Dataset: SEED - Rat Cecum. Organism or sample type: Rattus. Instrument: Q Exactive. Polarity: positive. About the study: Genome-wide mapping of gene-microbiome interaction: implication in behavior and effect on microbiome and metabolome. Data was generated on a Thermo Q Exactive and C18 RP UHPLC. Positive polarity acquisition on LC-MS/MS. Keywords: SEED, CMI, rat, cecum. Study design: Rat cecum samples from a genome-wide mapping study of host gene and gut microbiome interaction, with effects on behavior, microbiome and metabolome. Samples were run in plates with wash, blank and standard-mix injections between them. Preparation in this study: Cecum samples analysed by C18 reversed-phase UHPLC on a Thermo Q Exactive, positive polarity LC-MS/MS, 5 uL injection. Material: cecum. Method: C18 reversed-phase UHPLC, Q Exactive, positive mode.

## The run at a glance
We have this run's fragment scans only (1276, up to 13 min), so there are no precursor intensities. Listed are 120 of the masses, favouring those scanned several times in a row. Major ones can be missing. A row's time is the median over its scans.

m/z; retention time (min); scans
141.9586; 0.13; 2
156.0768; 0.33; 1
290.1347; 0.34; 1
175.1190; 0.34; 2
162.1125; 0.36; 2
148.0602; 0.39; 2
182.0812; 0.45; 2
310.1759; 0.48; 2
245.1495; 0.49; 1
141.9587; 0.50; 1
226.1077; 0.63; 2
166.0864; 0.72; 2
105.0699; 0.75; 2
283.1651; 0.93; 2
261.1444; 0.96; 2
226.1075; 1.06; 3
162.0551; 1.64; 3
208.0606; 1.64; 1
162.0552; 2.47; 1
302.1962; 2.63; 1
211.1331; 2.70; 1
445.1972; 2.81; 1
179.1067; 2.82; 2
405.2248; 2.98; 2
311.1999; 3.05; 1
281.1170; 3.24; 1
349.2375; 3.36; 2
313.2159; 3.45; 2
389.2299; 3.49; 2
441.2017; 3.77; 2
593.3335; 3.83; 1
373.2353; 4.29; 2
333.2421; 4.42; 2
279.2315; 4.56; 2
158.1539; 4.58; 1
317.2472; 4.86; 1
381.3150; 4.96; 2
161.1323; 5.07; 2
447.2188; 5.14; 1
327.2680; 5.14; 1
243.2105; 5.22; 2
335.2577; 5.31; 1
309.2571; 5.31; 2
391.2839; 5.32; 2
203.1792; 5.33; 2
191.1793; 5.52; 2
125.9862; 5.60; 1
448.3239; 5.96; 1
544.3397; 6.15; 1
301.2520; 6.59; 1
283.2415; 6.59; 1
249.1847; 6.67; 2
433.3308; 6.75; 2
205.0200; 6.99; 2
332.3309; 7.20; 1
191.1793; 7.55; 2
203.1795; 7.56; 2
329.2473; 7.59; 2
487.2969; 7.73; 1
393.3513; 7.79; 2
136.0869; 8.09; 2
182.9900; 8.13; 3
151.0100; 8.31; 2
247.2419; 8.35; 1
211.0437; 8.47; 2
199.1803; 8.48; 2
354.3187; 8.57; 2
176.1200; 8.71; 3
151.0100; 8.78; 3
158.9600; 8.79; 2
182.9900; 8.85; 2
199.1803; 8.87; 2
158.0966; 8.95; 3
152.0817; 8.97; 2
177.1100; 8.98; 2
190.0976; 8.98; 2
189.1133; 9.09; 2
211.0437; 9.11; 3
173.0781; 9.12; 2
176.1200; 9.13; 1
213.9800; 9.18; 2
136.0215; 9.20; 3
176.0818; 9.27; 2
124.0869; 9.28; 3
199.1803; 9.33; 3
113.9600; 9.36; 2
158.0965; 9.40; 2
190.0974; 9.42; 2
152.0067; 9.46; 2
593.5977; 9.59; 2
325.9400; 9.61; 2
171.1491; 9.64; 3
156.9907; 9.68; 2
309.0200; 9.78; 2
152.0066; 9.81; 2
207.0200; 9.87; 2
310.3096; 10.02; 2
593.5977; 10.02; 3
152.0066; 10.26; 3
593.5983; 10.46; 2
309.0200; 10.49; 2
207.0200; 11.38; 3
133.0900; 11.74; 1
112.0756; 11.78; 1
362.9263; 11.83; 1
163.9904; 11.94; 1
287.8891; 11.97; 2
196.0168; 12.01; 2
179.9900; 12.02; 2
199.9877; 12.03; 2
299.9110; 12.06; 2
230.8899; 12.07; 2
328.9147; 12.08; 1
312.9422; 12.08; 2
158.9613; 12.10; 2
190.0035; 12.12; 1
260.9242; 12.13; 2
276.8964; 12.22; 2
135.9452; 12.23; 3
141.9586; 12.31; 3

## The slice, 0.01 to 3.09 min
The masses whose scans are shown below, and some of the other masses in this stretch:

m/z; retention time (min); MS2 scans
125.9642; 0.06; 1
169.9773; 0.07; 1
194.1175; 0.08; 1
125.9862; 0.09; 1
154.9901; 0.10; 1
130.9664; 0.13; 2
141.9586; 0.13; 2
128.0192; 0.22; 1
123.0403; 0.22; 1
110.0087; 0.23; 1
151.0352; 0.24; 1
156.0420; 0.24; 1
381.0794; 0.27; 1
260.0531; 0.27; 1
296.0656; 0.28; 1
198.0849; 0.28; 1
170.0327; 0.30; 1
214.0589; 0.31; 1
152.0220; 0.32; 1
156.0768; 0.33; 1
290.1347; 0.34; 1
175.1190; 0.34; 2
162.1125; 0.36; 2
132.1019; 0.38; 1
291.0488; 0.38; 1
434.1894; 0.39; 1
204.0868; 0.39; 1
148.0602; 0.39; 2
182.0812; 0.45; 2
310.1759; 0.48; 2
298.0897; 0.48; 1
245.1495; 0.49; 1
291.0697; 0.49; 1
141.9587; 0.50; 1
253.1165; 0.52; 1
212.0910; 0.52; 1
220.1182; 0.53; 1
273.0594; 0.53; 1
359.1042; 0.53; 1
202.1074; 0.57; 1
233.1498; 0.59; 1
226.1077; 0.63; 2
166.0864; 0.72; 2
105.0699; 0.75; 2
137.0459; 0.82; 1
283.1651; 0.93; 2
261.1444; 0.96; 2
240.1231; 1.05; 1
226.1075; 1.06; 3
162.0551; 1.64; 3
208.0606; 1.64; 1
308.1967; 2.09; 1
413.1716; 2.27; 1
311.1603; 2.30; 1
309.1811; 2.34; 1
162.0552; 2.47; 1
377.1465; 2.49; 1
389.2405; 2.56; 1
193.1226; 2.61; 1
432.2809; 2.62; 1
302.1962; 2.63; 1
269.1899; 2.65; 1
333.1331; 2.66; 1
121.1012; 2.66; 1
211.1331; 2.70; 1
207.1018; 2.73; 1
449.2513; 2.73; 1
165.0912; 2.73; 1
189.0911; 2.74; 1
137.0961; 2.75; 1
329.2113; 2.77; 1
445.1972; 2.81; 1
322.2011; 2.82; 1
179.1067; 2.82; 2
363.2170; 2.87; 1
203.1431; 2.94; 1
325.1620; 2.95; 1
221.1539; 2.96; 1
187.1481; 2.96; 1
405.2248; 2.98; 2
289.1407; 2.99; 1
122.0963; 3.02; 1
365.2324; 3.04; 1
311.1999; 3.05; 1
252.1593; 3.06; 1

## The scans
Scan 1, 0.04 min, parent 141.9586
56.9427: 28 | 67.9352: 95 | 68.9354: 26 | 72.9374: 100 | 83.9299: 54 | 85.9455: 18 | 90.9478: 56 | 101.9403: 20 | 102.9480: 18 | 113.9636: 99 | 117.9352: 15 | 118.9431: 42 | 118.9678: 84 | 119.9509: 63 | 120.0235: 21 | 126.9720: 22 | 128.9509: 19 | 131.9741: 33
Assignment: Reads as inorganic or metal-containing ion.

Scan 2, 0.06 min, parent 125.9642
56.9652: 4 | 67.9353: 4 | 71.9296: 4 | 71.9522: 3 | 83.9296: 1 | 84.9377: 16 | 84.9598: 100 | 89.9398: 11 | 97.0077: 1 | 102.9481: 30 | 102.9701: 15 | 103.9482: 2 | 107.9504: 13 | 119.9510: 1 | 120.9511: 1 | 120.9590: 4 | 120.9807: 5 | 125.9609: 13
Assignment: Reads as inorganic or metal-containing ion.

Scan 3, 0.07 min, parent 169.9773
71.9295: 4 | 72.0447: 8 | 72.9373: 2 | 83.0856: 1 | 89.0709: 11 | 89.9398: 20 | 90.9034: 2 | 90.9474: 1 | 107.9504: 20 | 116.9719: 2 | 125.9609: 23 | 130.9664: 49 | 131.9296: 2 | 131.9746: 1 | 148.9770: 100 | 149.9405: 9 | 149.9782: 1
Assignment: Reads as inorganic or metal-containing ion.

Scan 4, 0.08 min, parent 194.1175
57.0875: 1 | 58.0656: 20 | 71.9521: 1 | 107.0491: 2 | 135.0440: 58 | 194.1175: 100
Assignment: [M]+ of C11H16NO2; best candidate, uncertain: (4-carboxyphenyl)methyl-trimethylazanium, C[N+](C)(C)Cc1ccc(C(=O)O)cc1.
Possible structures for C11H16NO2 [M]+ (probability): (4-carboxyphenyl)methyl-trimethylazanium, C[N+](C)(C)Cc1ccc(C(=O)O)cc1, p=58%; (3-carboxyphenyl)methyl-trimethylazanium, C[N+](C)(C)Cc1cccc(C(=O)O)c1, p=6%; none of these, p=36%

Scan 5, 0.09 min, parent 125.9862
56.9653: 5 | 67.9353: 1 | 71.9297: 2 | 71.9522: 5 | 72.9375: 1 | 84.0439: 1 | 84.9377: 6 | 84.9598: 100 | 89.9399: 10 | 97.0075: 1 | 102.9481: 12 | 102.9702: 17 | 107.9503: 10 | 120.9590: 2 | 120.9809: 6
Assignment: Reads as inorganic or metal-containing ion.

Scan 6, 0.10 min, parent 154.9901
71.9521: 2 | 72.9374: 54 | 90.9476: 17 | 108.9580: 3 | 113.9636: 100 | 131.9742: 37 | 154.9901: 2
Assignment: Reads as inorganic or metal-containing ion.

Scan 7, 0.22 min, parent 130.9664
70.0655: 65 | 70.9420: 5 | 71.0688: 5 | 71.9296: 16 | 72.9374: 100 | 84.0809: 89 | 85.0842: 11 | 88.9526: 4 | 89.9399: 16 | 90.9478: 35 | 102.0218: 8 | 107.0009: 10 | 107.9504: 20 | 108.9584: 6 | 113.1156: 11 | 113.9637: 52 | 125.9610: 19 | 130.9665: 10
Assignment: Probably not a sample metabolite as such: iron adduct ion, FeC2H5NO2+.

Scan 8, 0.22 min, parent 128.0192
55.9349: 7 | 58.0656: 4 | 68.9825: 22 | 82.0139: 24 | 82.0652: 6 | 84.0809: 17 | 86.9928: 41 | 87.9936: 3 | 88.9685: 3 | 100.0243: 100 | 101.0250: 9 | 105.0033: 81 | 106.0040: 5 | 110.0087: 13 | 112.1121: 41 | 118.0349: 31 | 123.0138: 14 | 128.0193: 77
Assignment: Probably not a sample metabolite as such: magnesium adduct ion, MgC3H6NO3+.

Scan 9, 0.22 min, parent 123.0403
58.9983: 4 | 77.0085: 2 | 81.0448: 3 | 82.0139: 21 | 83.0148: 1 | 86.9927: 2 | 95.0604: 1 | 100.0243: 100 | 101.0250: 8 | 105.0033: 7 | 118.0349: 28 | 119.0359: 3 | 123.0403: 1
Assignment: Probably not a sample metabolite as such: magnesium adduct ion, MgC4H7N2O+.

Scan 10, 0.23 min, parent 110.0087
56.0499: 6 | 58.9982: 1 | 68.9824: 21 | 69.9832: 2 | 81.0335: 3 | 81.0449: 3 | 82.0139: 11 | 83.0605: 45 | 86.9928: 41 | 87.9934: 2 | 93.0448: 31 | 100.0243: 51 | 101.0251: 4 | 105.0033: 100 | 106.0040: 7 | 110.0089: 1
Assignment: Probably not a sample metabolite as such: magnesium adduct ion, MgC3H4NO2+.

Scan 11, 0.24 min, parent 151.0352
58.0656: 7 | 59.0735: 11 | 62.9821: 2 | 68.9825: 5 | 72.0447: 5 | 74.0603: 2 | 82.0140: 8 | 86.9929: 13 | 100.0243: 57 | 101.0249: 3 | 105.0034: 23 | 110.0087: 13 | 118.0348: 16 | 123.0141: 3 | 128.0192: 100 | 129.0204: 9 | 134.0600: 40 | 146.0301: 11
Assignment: Probably not a sample metabolite as such: magnesium adduct ion, MgC5H7N2O2+.

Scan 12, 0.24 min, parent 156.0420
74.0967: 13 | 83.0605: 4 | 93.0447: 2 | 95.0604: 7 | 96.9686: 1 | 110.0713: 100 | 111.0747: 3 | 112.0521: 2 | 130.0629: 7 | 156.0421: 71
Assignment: Reads as inorganic or metal-containing ion. This scan alone may not settle the call.

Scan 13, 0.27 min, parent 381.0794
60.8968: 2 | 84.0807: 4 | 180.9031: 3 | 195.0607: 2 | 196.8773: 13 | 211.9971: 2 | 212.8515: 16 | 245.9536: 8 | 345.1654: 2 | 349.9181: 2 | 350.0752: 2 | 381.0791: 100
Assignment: Reads as inorganic or metal-containing ion.

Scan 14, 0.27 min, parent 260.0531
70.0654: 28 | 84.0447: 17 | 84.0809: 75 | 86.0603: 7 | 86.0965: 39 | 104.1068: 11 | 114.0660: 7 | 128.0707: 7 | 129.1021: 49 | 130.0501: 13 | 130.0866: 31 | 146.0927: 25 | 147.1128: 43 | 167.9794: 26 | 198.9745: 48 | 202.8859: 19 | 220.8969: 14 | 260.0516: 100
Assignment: Best ion formula, uncertain: C11H11NNaO5+. This ion alone may not settle the call.

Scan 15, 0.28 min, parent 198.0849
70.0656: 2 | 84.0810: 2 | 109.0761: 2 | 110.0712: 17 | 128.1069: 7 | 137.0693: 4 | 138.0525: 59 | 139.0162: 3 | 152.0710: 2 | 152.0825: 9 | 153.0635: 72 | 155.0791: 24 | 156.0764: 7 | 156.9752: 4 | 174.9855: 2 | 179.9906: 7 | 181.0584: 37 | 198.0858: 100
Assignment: Neutral losses: H3N (ammonia) to 181.0584. Citrulline, C6H13N3O3, [M+Na]+, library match (level 2). SMILES N=C(O)NCCCC(N)C(=O)O No standard was run, so an isomer is possible. Class: Organic acids and derivatives / Carboxylic acids and derivatives.

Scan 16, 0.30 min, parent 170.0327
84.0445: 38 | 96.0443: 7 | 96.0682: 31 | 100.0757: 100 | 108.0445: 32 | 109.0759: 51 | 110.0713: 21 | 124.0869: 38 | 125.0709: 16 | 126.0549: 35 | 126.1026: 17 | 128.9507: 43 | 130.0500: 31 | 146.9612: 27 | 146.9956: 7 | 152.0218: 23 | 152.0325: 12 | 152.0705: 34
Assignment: Best ion formula, uncertain: C4H9KN3O2+. This ion alone may not settle the call. Much of the strong signal is not assigned to this ion.

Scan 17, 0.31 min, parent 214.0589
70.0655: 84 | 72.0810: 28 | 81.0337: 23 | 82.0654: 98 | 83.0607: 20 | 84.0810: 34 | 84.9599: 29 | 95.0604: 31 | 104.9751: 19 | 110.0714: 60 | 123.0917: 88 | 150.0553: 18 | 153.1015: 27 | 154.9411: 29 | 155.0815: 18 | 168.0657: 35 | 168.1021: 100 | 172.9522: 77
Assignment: Elutes with scan 15, and the two masses fit one molecule, C6H13N3O3, as [M+Na]+ there and [M+K]+ here. The ion is then C6H13KN3O3+.

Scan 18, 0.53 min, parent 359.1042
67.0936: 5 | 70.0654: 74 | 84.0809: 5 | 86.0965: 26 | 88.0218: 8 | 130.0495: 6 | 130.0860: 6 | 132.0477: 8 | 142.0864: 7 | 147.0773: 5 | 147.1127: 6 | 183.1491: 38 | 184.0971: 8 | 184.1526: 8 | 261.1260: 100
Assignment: Fragments: 261.1260 C11H21N2O3S+, 183.1491 C10H19N2O+, 70.0654 C4H8N+. [M+H]+ of C11H23N2O7PS; best candidate, uncertain: Phosphopantetheine, CC(C)(COP(=O)(O)O)C(O)C(=O)NCCC(=O)NCCS. Likely class: Organic phosphoric acids and derivatives.
Possible structures for C11H23N2O7PS [M+H]+ (probability): Phosphopantetheine, CC(C)(COP(=O)(O)O)C(O)C(=O)NCCC(=O)NCCS, p=69%; 4'-Phosphopantetheine, CC(C)(COO[PH](=O)O)C(O)C(=O)NCCC(=O)NCCS, p=8%; none of these, p=23%

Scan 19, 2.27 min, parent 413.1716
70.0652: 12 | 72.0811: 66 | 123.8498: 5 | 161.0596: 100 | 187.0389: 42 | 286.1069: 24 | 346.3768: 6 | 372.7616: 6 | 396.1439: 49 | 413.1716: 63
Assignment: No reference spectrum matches. Tentative formulas, best first: C22H25N2O6+, score 0.47. Fragments with one fitting formula: 72.0811 C4H10N+, 70.0652 C4H8N+.

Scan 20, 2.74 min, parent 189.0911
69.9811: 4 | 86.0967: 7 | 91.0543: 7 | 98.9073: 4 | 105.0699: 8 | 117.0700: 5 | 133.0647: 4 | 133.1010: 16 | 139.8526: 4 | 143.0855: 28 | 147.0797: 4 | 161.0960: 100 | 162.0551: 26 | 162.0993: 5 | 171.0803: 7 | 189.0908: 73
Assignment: The ion is C12H13O2+.

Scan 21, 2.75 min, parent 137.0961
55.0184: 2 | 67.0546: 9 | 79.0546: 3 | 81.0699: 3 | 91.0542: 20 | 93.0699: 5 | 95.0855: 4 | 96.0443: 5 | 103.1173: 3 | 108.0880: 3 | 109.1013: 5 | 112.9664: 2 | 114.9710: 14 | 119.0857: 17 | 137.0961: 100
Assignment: The ion is C9H13O+.

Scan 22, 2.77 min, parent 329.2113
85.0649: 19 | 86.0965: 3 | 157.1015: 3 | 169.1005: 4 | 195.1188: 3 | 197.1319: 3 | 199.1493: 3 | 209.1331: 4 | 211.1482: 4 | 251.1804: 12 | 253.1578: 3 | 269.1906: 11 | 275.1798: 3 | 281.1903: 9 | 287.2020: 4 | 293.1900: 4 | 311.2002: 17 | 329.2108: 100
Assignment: Level 4: C21H29O3+.

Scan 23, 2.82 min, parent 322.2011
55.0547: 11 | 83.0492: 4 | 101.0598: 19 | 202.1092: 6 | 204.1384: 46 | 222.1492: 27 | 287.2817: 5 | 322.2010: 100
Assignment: The ion is C18H28NO4+.

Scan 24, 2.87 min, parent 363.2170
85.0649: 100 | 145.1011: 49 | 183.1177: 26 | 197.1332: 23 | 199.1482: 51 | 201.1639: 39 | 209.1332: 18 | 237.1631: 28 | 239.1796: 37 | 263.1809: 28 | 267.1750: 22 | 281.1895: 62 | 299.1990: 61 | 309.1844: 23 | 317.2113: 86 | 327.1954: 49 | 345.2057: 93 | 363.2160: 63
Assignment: Ion C21H31O5+, likely [M+H]+ of C21H30O5; structure open. Likely class: Steroids and steroid derivatives.
Possible structures for C21H30O5 [M+H]+ (probability): 5beta-Dihydroaldosterone, CC12CCC(=O)CC1CCC1C2C(O)CC2(C=O)C(C(=O)CO)CCC12, p=10%; CC(=O)C1CCC2C3CCC4CC(=O)CCC4(C)C3C(O)CC12C(=O)O, p=5%; none of these, p=85%

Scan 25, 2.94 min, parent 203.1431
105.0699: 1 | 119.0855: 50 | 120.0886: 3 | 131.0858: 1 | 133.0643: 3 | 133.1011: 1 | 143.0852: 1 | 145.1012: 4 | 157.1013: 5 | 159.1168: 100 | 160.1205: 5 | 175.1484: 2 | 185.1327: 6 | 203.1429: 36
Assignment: The ion is C14H19O+.

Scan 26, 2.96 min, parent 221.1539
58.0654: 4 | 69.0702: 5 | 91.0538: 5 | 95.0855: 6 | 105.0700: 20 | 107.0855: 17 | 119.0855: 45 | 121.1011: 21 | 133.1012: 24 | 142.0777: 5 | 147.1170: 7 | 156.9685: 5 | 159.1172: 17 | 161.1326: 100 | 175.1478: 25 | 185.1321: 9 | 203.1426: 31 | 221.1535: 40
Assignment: Assigned ions: 203.1426 C14H19O+, 161.1326 C12H17+, 119.0855 C9H11+. The ion is C14H21O2+.

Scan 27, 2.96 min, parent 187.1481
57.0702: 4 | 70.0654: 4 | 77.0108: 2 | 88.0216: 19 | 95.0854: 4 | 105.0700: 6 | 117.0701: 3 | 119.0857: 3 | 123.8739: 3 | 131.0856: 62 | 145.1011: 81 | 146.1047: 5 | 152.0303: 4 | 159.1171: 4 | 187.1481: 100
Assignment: Assigned ions: 145.1011 C11H13+, 131.0856 C10H11+. The ion is C14H19+.

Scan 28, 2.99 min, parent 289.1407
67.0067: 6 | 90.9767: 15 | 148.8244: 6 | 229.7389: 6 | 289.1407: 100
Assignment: Best ion formula, uncertain: C15H22NaO4+. This ion alone may not settle the call.

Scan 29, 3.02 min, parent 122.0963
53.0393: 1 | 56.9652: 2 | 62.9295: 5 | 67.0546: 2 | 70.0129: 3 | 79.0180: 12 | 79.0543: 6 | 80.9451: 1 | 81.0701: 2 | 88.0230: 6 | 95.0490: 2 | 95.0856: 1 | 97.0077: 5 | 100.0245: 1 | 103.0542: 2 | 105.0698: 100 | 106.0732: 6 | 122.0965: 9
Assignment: The ion is C8H12N+. Likely class: Benzene and substituted derivatives.

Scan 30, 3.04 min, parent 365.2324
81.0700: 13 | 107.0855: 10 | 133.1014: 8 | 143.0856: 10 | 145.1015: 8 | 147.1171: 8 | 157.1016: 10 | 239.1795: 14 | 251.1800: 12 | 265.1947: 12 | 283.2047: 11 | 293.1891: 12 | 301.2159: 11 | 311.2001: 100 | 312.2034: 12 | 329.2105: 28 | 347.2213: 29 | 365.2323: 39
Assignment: Level 3: related to the [M+H]+ ion of a known compound, CC(CCC(=O)O)C1CCC2C3C(=O)C(O)C4CC(O)CCC4(C)C3CCC12C, with -C3H6 (-42.0470 Da). Formula C21H32O5, [M+H]+. Treat the relationship as a lead only.

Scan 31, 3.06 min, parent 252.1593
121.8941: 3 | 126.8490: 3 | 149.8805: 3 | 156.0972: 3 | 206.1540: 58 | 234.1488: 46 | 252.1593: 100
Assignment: The ion is C14H22NO3+.
Possible structures for C14H21NO3 [M+H]+ (probability): 11-hydroxy-14-azadispiro[5.1.58.26]pentadecane-7,15-dione, O=C1NC2(CCC(O)CC2)C(=O)C12CCCCC2, p=9%; 8-(5-hydroxy-6-methyl-2-pyridinyl)octanoic acid, Cc1nc(CCCCCCCC(=O)O)ccc1O, p=4%; CCN1C(=O)C2C3CC4C(OC1(C(C)C)C42)C3O, p=4%; none of these, p=83%

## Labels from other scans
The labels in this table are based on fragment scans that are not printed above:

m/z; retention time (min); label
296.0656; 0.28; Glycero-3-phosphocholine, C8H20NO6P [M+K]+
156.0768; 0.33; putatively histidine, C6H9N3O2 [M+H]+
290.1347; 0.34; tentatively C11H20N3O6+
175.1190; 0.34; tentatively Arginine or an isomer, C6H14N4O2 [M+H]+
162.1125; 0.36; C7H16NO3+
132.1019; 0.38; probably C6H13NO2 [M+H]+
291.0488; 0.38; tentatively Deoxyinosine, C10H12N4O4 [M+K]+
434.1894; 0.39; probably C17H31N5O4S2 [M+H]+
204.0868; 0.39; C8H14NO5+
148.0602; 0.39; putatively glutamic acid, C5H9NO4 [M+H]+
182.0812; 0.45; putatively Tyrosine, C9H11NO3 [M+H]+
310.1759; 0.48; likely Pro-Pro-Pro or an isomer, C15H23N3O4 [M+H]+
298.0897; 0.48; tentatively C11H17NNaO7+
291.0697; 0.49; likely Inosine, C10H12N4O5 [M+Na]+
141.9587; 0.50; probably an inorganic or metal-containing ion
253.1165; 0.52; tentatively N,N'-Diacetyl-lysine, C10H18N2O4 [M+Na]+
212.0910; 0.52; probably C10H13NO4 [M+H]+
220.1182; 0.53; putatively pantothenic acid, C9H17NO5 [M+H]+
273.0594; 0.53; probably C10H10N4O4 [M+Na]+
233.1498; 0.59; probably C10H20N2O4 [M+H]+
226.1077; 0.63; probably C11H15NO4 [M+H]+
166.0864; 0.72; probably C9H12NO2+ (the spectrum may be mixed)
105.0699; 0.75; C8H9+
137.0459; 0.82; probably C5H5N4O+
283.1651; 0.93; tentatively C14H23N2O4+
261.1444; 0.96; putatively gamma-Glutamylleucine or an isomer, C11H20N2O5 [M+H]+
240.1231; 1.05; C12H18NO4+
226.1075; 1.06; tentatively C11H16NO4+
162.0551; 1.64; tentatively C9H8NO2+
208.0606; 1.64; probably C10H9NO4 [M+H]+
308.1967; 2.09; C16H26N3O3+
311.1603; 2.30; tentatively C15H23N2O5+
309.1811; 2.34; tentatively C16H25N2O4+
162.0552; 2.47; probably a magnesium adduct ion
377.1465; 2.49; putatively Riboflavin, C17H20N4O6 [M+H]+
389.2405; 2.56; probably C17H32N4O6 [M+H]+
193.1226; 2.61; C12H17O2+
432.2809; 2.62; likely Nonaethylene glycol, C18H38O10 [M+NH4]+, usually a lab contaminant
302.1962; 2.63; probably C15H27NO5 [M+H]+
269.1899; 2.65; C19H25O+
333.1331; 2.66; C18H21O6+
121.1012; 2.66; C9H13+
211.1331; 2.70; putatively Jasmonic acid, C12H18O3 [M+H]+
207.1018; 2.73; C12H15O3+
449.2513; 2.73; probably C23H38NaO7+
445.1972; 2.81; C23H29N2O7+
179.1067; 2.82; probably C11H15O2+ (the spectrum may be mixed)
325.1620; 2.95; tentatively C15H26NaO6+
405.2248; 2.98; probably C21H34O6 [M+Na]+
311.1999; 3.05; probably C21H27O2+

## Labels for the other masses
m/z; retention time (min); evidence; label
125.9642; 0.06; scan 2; probably an inorganic or metal-containing ion
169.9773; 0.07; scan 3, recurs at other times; probably an inorganic or metal-containing ion (perhaps background, or a peak's tail)
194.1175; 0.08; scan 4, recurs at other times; tentatively (4-carboxyphenyl)methyl-trimethylazanium, C11H16NO2 [M]+, usually a lab contaminant (perhaps background, or a peak's tail)
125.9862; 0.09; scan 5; probably an inorganic or metal-containing ion
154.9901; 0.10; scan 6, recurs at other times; probably an inorganic or metal-containing ion (perhaps background, or a peak's tail)
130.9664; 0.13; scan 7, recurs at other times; probably an iron adduct ion (perhaps background, or a peak's tail)
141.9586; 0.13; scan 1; probably an inorganic or metal-containing ion
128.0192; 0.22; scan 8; probably a magnesium adduct ion
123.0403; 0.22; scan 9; probably a magnesium adduct ion
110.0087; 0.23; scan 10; probably a magnesium adduct ion
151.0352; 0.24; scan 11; probably a magnesium adduct ion
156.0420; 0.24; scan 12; probably an inorganic or metal-containing ion
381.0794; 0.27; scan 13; probably an inorganic or metal-containing ion
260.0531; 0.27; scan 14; tentatively C11H11NNaO5+
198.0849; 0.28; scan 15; putatively Citrulline, C6H13N3O3 [M+Na]+
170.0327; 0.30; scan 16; tentatively C4H9KN3O2+ (the spectrum may be mixed)
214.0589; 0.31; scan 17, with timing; probably [M+K]+ of the molecule that gives 198.0849 (putatively Citrulline)
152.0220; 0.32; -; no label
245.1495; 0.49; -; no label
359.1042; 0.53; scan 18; tentatively Phosphopantetheine, C11H23N2O7PS [M+H]+
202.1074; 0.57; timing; probably [M+H-H2O]+ of the molecule that gives 220.1182 (putatively pantothenic acid)
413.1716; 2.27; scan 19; no label
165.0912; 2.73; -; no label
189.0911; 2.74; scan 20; C12H13O2+
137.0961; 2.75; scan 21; C9H13O+
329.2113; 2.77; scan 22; C21H29O3+
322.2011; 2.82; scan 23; C18H28NO4+
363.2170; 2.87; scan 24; probably C21H30O5 [M+H]+
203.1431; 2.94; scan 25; C14H19O+
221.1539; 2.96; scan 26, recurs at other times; C14H21O2+ (perhaps background, or a peak's tail)
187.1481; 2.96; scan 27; C14H19+
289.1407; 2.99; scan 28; tentatively C15H22NaO4+
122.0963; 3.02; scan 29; C8H12N+
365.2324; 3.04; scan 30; probably C21H32O5 [M+H]+
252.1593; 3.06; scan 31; C14H22NO3+

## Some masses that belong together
- At 0.28 min, 2 masses probably come from one molecule, putatively Citrulline (C6H13N3O3): 198.0849 [M+Na]+ and 214.0589 [M+K]+.
- At 0.53 min, 2 masses probably come from one molecule, putatively pantothenic acid (C9H17NO5): 220.1182 [M+H]+ and 202.1074 [M+H-H2O]+.